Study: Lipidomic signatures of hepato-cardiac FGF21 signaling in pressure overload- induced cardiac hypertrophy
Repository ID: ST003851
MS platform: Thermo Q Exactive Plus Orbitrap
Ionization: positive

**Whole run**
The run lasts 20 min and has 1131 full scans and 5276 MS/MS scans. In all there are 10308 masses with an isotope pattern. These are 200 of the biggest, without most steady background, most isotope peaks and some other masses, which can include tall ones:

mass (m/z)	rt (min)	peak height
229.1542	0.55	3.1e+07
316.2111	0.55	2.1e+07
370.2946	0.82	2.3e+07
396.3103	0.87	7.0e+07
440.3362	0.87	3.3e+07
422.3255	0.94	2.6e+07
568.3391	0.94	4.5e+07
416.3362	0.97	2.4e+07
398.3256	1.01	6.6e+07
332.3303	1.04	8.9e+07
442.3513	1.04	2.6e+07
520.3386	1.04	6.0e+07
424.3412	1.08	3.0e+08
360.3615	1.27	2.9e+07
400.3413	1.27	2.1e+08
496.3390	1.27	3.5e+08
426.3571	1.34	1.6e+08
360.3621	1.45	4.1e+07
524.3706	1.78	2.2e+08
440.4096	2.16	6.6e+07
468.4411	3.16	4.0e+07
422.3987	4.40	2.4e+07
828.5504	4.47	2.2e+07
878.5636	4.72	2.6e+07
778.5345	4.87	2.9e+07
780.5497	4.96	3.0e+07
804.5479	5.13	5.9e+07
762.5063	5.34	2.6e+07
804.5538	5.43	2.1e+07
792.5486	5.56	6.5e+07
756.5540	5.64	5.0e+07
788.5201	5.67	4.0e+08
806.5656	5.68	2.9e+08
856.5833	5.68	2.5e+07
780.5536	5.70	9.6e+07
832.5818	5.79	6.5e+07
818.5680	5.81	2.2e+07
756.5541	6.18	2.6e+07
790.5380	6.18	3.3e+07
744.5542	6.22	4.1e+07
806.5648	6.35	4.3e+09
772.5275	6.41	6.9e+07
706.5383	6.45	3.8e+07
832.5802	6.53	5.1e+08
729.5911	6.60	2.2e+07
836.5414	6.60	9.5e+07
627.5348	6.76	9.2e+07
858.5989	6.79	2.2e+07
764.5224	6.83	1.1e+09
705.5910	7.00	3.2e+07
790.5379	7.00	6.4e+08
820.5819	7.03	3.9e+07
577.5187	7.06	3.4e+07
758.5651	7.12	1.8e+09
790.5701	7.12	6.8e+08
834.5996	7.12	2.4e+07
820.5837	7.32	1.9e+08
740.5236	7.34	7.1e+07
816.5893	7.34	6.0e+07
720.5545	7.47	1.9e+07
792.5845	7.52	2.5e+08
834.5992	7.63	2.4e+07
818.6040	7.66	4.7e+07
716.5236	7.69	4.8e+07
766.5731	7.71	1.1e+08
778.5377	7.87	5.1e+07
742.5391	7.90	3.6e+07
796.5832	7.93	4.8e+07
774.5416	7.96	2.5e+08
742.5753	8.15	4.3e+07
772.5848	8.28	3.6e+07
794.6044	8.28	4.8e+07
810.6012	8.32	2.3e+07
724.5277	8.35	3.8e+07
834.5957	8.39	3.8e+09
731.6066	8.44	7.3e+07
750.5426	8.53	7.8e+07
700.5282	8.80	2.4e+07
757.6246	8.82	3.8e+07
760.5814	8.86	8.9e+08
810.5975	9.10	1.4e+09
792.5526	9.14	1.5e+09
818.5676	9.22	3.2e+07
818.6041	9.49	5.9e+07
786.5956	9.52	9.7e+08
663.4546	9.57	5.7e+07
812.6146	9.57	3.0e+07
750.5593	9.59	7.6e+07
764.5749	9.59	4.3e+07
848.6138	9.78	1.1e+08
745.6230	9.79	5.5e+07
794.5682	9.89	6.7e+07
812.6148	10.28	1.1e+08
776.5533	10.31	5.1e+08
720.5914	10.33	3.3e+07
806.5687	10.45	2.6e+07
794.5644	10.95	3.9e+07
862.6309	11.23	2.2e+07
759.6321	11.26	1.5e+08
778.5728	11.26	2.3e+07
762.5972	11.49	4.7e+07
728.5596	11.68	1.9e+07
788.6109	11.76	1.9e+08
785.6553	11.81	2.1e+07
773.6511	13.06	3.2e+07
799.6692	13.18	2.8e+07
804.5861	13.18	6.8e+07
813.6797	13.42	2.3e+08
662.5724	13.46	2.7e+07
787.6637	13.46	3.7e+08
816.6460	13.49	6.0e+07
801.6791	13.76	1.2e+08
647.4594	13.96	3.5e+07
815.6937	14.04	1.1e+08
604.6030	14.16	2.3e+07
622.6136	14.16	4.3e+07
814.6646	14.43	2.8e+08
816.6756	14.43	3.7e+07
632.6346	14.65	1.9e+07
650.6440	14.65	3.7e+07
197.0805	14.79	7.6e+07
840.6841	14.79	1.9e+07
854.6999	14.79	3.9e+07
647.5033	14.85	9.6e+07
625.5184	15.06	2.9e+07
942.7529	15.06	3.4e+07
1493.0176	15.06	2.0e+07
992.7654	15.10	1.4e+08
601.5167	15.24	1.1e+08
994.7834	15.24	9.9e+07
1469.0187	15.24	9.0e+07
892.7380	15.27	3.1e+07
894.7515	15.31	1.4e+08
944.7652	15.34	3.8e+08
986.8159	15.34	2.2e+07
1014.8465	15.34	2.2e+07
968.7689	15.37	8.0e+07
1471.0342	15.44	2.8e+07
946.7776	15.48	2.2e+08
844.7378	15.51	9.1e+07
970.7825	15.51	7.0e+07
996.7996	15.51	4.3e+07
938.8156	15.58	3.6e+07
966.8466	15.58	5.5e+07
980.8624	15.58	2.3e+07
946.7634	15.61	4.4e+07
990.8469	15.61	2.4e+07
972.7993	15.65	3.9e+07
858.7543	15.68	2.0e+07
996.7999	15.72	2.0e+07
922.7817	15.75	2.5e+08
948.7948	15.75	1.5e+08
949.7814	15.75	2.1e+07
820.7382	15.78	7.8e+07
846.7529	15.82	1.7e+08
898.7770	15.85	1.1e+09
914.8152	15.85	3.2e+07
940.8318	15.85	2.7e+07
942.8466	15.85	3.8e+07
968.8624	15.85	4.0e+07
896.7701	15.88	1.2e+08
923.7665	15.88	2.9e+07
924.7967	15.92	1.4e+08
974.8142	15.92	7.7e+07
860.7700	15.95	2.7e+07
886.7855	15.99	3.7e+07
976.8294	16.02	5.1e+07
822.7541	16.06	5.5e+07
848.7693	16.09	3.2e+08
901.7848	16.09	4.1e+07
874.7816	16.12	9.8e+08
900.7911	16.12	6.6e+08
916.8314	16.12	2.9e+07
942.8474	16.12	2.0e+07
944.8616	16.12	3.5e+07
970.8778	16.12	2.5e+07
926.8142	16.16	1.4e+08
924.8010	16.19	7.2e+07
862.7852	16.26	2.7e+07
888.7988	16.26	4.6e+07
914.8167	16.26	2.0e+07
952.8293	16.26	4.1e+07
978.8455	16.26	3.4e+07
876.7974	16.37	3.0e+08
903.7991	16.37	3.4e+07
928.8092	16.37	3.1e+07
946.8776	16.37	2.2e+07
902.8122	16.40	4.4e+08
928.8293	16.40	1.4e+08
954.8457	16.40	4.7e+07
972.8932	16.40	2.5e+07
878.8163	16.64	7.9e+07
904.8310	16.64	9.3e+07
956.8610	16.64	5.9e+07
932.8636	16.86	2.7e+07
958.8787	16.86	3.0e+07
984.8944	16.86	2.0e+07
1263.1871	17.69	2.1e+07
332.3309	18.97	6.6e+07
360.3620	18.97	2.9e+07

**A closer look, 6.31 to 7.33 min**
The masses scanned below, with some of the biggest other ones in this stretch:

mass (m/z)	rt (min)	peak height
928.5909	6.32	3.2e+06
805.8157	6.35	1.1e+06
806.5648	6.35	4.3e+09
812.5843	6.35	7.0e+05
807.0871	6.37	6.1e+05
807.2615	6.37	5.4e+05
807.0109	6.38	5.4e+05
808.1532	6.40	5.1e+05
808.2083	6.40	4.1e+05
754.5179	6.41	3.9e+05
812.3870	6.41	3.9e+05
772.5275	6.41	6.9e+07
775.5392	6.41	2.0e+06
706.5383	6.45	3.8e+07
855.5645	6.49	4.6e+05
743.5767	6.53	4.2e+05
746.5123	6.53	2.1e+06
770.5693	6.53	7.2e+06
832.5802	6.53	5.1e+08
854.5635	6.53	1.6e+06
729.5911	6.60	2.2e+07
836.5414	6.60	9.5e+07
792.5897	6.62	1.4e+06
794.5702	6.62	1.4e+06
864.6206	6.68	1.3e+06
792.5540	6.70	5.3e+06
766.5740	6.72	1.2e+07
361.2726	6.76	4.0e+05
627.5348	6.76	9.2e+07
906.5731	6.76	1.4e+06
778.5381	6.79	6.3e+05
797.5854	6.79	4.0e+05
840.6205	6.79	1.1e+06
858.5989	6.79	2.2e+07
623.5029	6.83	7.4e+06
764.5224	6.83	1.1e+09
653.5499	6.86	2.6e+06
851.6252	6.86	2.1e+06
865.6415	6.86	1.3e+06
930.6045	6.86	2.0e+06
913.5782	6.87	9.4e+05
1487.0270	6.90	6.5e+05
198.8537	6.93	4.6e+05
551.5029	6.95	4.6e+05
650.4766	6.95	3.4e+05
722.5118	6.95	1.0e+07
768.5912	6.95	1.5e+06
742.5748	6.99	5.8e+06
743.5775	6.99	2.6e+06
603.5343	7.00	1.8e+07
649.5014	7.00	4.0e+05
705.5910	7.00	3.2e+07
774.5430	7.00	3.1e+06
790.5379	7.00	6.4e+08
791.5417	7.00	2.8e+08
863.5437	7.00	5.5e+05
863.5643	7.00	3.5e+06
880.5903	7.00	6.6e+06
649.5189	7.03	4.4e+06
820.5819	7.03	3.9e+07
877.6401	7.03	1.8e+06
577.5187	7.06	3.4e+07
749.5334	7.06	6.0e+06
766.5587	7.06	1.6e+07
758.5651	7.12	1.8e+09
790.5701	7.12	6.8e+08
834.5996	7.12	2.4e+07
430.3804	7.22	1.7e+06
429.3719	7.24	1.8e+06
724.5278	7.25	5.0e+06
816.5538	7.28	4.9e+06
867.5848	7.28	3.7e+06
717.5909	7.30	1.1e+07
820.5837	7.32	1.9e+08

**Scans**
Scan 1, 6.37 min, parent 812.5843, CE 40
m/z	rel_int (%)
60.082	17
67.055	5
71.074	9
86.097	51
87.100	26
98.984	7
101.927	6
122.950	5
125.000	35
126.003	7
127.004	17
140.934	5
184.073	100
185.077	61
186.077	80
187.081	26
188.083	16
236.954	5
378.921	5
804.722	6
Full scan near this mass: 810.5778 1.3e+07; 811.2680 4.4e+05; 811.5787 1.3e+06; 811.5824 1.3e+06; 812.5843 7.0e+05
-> Low-mass fragments fit 86.097 C5H12N+, 60.082 C3H10N+. No confident formula. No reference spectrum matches.

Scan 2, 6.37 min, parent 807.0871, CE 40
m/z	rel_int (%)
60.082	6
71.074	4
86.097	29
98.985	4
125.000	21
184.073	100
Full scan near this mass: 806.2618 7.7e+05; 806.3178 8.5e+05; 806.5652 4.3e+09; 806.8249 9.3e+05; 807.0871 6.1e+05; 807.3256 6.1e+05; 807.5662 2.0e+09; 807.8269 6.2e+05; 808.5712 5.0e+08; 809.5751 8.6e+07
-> Low-mass fragments fit 86.097 C5H12N+, 60.082 C3H10N+. No confident formula. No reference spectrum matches. The spectrum may be mixed.

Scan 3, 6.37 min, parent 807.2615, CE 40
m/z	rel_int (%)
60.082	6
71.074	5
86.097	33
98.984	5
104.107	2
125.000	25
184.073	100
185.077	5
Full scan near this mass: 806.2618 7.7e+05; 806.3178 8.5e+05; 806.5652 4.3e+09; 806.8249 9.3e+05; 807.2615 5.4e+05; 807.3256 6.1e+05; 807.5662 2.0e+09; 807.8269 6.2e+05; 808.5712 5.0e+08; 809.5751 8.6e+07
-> Low-mass fragments fit 86.097 C5H12N+, 60.082 C3H10N+. No confident formula. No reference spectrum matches. The spectrum may be mixed.

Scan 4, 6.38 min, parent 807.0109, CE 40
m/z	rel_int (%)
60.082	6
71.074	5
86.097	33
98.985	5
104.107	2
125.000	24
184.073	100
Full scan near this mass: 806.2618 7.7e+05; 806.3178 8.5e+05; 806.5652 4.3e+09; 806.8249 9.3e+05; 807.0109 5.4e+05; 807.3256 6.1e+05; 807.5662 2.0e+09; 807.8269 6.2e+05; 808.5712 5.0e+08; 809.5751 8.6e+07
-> Low-mass fragments fit 86.097 C5H12N+, 60.082 C3H10N+. No confident formula. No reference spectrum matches. The spectrum may be mixed.

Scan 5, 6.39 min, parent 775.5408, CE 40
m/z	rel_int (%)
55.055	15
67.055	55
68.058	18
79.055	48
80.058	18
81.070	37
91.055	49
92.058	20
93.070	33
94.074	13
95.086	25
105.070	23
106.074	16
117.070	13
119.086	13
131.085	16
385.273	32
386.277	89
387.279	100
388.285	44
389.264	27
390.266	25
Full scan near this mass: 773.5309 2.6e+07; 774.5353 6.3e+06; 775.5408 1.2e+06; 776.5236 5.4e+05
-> Best ion formula, uncertain: C45H77NO7P+. What was isolated is the M+1 isotope of that ion.

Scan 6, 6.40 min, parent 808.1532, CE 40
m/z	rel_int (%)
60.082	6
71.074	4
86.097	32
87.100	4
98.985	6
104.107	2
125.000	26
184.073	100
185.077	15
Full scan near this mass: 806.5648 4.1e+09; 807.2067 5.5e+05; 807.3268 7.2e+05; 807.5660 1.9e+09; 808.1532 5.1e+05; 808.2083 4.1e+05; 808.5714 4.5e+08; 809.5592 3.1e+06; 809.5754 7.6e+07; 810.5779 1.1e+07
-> Low-mass fragments fit 86.097 C5H12N+, 60.082 C3H10N+. No confident formula. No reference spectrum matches. The spectrum may be mixed.

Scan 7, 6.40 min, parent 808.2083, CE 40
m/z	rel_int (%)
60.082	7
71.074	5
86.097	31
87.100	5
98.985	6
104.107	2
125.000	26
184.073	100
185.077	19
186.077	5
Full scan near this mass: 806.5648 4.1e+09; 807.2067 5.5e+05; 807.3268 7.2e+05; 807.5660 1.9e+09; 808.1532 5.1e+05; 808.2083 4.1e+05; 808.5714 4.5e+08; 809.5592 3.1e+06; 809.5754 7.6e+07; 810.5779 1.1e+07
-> Low-mass fragments fit 86.097 C5H12N+, 60.082 C3H10N+. No confident formula. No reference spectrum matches. The spectrum may be mixed.

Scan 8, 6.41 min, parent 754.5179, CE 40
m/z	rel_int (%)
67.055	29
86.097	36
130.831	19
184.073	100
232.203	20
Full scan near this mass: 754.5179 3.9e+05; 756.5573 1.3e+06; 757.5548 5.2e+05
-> Low-mass fragments fit 86.097 C5H12N+, 67.055 C5H7+. No confident formula. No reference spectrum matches.

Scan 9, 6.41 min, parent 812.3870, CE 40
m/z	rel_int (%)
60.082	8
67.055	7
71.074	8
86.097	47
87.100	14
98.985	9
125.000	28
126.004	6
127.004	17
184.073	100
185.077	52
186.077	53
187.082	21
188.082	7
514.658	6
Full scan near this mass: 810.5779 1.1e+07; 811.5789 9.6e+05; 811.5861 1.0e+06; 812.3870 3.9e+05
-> Low-mass fragments fit 86.097 C5H12N+, 67.055 C5H7+, 60.082 C3H10N+. No confident formula. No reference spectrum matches.

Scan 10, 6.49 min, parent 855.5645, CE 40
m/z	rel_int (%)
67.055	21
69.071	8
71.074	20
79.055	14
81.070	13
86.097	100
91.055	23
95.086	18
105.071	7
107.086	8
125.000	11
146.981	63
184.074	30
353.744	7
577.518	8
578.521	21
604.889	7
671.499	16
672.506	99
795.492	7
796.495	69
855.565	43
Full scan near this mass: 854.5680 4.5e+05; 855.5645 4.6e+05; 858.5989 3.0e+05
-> Probably PC 40:7, C48H82NO8P, as [M+Na]+. What was isolated is the M+1 isotope of that ion.

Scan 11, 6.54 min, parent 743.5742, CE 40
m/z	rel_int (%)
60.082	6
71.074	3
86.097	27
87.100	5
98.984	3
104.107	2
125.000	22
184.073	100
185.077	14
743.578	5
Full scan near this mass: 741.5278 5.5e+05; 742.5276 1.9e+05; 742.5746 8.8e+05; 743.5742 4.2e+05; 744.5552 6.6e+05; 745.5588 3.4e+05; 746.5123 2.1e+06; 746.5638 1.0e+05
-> Tentatively the lipid PC O-34:3 (C42H80NO7P, [M+H]+). What was isolated is the M+1 isotope of that ion.

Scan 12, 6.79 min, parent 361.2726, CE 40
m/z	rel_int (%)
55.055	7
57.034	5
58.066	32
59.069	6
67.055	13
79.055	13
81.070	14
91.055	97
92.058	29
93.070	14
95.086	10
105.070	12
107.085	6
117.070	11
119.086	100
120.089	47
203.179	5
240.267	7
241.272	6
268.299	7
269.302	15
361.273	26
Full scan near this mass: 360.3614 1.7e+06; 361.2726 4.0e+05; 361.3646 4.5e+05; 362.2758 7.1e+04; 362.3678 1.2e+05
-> Ion formula C23H37O3+; adduct and structure open. May be an in-source fragment.
Annotated peaks:
  55.055 C4H7+
  57.034 C3H5O+
  67.055 C5H7+
  79.055 C6H7+
  81.070 C6H9+
  91.055 C7H7+
  93.070 C7H9+
  95.086 C7H11+
  105.070 C8H9+
  107.085 C8H11+
  117.070 C9H9+
  119.086 C9H11+
  203.179 C15H23+ (loss of C8H14O3)
  361.273 C23H37O3+ (precursor)

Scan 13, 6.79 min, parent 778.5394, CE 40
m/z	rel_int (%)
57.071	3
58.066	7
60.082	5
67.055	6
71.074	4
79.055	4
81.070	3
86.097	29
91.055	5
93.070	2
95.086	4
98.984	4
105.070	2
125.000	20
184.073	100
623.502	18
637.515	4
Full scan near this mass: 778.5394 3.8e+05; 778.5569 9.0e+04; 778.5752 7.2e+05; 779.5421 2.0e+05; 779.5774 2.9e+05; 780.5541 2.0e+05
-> C44H77NO8P+; most likely C44H76NO8P as [M+H]+. No structure assigned.
Annotated peaks:
  58.066 C3H8N+
  60.082 C3H10N+
  67.055 C5H7+
  86.097 C5H12N+
  91.055 C7H7+
  125.000 C2H6O4P+
  184.073 C5H15NO4P+

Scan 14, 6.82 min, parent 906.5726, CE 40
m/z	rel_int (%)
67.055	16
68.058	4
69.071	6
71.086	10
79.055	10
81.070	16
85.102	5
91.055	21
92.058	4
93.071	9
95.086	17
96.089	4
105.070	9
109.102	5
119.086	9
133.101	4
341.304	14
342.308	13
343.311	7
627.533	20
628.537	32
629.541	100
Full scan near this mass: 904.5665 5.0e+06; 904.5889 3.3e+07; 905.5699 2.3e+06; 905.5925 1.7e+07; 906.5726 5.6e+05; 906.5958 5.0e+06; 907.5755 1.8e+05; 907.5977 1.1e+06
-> Low-mass fragments fit 119.086 C9H11+, 109.102 C8H13+, 105.070 C8H9+, 95.086 C7H11+, 93.071 C7H9+, 91.055 C7H7+, 81.070 C6H9+, 79.055 C6H7+, 71.086 C5H11+, 69.071 C5H9+, 67.055 C5H7+. Often a marker: 91.055 (benzyl or tropylium); isomers are possible. No confident formula. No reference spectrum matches. The spectrum may be mixed.

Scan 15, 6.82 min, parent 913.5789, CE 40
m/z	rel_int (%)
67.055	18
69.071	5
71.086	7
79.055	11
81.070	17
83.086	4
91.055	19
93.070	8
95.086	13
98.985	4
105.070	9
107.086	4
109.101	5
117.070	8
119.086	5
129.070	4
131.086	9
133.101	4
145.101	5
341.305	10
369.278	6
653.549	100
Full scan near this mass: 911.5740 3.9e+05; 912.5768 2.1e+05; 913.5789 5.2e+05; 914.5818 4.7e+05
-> [M+H]+ of PI 40:5, C49H85O13P.
Annotated peaks:
  67.055 C5H7+
  69.071 C5H9+
  71.086 C5H11+
  79.055 C6H7+
  81.070 C6H9+
  91.055 C7H7+
  93.070 C7H9+
  95.086 C7H11+
  98.985 H4O4P+
  105.070 C8H9+
  107.086 C8H11+
  109.101 C8H13+
  117.070 C9H9+
  119.086 C9H11+
  131.086 C10H11+
  133.101 C10H13+
  145.101 C11H13+
  341.305 C21H41O3+
  369.278 C18H42O5P+

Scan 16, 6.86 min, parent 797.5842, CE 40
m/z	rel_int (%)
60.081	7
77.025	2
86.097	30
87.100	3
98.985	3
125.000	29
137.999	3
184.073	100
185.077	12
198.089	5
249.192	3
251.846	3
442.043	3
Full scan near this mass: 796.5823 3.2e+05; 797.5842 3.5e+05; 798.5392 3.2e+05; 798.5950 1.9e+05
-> Best ion formula, uncertain: C45H83NO8P+.

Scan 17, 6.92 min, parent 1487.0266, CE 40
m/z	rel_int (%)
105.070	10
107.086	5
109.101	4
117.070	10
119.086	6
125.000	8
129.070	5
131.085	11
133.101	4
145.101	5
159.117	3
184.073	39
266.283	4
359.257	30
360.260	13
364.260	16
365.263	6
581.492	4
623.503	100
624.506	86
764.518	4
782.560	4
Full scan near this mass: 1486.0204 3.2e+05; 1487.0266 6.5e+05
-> Low-mass fragments fit 145.101 C11H13+, 131.085 C10H11+, 129.070 C10H9+, 119.086 C9H11+, 117.070 C9H9+, 105.070 C8H9+. No confident formula. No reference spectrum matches.

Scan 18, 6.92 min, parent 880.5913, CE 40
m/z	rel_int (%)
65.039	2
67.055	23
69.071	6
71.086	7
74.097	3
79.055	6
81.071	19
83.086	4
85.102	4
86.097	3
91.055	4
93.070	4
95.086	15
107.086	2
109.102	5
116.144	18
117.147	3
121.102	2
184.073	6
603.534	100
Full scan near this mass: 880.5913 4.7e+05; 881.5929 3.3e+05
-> Ion formula C45H87NO13P+; adduct and structure open. Class: Glycerophospholipids.
Annotated peaks:
  67.055 C5H7+
  69.071 C5H9+
  71.086 C5H11+
  79.055 C6H7+
  81.071 C6H9+
  83.086 C6H11+
  85.102 C6H13+
  91.055 C7H7+
  95.086 C7H11+
  109.102 C8H13+
  184.073 C5H15NO4P+
  603.534 C39H71O4+

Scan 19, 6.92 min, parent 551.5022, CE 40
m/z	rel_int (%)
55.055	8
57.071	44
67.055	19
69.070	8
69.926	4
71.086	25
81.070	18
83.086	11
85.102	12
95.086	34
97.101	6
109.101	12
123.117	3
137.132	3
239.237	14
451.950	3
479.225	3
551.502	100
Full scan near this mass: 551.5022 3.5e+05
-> Ion formula C35H67O4+; adduct and structure open. Class: Glycerolipids.
Annotated peaks:
  55.055 C4H7+
  57.071 C4H9+
  67.055 C5H7+
  69.070 C5H9+
  71.086 C5H11+
  81.070 C6H9+
  83.086 C6H11+
  85.102 C6H13+
  95.086 C7H11+
  97.101 C7H13+
  109.101 C8H13+
  123.117 C9H15+
  137.132 C10H17+
  239.237 C16H31O+
  551.502 C35H67O4+ (precursor)

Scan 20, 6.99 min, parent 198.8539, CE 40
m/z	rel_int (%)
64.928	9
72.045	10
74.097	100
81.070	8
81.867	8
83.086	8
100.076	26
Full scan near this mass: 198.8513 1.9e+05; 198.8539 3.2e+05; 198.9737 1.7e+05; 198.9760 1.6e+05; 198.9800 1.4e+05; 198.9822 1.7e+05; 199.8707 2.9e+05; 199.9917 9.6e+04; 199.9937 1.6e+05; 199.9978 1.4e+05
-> No confident formula. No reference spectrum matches. The spectrum may be mixed.

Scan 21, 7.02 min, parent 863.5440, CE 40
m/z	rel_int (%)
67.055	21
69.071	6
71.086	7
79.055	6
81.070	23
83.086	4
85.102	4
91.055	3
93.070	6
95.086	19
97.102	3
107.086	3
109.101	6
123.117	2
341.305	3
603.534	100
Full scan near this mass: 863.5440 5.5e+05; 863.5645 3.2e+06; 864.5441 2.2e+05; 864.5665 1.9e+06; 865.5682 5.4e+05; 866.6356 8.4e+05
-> Best ion formula, uncertain: C46H81NaO11P+. This ion alone may not settle the call. The spectrum may be mixed.
Annotated peaks:
  67.055 C5H7+
  69.071 C5H9+
  71.086 C5H11+
  79.055 C6H7+
  81.070 C6H9+
  83.086 C6H11+
  93.070 C7H9+
  95.086 C7H11+
  109.101 C8H13+

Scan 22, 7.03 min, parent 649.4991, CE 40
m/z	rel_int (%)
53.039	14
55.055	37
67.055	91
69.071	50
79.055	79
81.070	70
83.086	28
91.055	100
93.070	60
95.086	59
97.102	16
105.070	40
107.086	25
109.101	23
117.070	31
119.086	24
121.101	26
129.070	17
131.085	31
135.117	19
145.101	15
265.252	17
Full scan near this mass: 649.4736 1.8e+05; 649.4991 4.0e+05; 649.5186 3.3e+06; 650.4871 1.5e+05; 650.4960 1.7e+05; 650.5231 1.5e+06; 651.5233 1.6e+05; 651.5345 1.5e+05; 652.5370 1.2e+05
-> Formula candidates: C46H65O2+, score 0.54; C34H69N2O9+, score 0.33. Top candidate: [M+H]+ of C46H64O2. Under C46H65O2+: peaks explained: 265.252 C18H33O+, 145.101 C11H13+, 135.117 C10H15+, 131.085 C10H11+, 129.070 C10H9+, 121.101 C9H13+, 119.086 C9H11+, 117.070 C9H9+, 109.101 C8H13+, 107.086 C8H11+, 105.070 C8H9+, 97.102 C7H13+, 95.086 C7H11+, 93.070 C7H9+, 91.055 C7H7+, 83.086 C6H11+, 81.070 C6H9+, 79.055 C6H7+, 69.071 C5H9+, 67.055 C5H7+, 55.055 C4H7+, 53.039 C4H5+. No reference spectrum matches. The spectrum may be mixed.

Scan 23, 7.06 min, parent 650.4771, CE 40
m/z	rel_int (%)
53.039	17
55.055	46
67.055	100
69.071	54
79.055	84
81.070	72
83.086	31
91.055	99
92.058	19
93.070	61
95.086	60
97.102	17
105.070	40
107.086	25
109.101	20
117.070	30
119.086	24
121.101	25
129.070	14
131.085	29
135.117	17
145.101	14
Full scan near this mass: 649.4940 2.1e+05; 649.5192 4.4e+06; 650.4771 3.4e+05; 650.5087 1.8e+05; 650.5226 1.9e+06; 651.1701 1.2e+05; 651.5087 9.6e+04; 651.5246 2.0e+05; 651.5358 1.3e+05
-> Formula candidates: C41H64NO5+, score 0.52; C34H69NO8P+, score 0.30. Under C41H64NO5+: fragment formulas: 145.101 C11H13+, 135.117 C10H15+, 131.085 C10H11+, 129.070 C10H9+, 121.101 C9H13+, 119.086 C9H11+, 117.070 C9H9+, 109.101 C8H13+, 107.086 C8H11+, 105.070 C8H9+, 97.102 C7H13+, 95.086 C7H11+, 93.070 C7H9+, 91.055 C7H7+, 83.086 C6H11+, 81.070 C6H9+, 79.055 C6H7+, 69.071 C5H9+, 67.055 C5H7+, 55.055 C4H7+, 53.039 C4H5+. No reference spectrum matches. The spectrum may be mixed.

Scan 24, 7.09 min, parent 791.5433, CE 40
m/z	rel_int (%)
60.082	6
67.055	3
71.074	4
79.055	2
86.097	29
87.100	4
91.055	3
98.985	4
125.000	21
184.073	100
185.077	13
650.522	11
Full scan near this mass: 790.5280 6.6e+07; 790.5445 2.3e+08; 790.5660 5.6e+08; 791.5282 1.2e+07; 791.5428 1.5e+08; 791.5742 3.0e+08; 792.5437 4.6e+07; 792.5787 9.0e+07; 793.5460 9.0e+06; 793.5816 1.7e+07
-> Best ion formula, uncertain: C45H77NO8P+. What was isolated is the M+1 isotope of that ion. The spectrum may be mixed.

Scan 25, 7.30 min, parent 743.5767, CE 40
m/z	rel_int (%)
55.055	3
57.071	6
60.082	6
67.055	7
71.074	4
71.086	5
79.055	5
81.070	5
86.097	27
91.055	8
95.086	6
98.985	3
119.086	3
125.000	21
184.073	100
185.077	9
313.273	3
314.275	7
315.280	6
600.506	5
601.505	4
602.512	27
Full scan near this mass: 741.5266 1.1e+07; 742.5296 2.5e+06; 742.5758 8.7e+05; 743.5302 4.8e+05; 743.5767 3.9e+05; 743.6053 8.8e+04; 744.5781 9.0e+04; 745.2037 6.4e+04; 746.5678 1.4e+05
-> Probably PC O-34:3, C42H80NO7P, as [M+H]+. What was isolated is the M+1 isotope of that ion. The spectrum may be mixed.

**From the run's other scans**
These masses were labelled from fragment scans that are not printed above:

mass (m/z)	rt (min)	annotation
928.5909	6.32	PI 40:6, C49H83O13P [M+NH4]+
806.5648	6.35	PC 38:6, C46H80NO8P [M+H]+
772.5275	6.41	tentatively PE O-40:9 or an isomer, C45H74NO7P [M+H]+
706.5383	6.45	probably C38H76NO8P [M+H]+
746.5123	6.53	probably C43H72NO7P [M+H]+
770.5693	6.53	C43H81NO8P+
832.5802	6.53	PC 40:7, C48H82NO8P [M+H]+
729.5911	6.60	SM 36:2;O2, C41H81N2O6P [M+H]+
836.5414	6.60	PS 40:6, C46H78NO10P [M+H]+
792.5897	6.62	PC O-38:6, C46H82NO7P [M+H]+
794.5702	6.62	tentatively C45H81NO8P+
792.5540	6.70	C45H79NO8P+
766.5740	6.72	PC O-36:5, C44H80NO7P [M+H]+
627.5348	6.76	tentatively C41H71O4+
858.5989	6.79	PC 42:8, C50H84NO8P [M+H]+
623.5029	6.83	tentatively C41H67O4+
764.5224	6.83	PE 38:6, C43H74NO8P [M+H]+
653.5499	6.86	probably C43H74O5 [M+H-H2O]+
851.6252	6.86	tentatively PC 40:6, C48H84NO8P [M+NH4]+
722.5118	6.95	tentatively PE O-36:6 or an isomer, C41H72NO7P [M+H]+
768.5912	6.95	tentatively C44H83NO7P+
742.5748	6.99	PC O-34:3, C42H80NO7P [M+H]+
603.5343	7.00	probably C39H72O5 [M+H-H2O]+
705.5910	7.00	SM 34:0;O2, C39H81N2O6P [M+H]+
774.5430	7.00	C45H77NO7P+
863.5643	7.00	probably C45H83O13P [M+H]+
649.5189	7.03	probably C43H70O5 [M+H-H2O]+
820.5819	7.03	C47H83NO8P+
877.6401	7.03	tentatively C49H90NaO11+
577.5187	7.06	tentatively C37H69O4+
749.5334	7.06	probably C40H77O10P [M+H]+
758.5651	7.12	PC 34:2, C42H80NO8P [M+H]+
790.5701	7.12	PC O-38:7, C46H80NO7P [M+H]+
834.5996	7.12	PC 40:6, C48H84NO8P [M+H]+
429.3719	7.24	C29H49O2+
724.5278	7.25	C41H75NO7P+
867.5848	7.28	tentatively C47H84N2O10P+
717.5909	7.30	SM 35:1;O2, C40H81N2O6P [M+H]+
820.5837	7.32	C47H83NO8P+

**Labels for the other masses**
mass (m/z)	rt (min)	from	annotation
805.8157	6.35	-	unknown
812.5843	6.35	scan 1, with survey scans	probably an isotope peak of 811.5848
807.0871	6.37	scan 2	unknown
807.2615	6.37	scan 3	unknown
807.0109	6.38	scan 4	unknown
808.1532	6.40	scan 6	unknown
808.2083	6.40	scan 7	unknown
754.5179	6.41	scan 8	unknown
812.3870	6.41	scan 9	unknown
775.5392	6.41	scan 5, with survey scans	probably an isotope peak of 772.5275
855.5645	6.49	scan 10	perhaps an isotope peak of C48H82NNaO8P+
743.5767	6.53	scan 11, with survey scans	probably an isotope peak of 742.5743
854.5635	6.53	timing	probably [M+Na]+ of the molecule that gives 832.5802 (PC 40:7)
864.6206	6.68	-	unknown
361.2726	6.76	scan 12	C23H37O3+
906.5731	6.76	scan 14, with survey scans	probably an isotope peak of 904.5678
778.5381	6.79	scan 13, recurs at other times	probably C44H76NO8P [M+H]+ (perhaps background, or a peak's tail)
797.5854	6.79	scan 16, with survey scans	probably an isotope peak of 796.5834
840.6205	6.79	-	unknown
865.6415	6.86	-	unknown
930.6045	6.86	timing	probably [M+NH4]+ of the molecule that gives 913.5782 (PI 40:5)
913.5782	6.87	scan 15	PI 40:5, C49H85O13P [M+H]+
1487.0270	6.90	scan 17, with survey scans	probably an isotope peak of 1486.0226
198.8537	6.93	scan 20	unknown
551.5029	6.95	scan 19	C35H67O4+
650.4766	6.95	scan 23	unknown
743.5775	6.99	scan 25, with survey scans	probably an isotope peak of 742.5748
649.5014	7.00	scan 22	unknown
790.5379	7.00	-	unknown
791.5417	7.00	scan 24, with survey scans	probably an isotope peak of 790.5379
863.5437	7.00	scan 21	tentatively C46H81NaO11P+ (the spectrum may be mixed)
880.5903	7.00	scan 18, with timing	probably [M+NH4]+ of the molecule that gives 863.5643 (C45H83O13P)
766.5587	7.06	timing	probably [M+NH4]+ of the molecule that gives 749.5334 (C40H77O10P)
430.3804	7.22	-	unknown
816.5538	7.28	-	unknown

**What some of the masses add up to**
- At 6.53 min, 2 masses probably come from one molecule, PC 40:7 (C48H82NO8P): 832.5802 [M+H]+ and 854.5635 [M+Na]+.
- At 6.87 min, 2 masses probably come from one molecule, PI 40:5 (C49H85O13P): 913.5782 [M+H]+ and 930.6045 [M+NH4]+.
- At 7.00 min, 2 masses probably come from one molecule, C45H83O13P: 863.5643 [M+H]+ and 880.5903 [M+NH4]+.
- At 7.06 min, 2 masses probably come from one molecule, C40H77O10P: 749.5334 [M+H]+ and 766.5587 [M+NH4]+.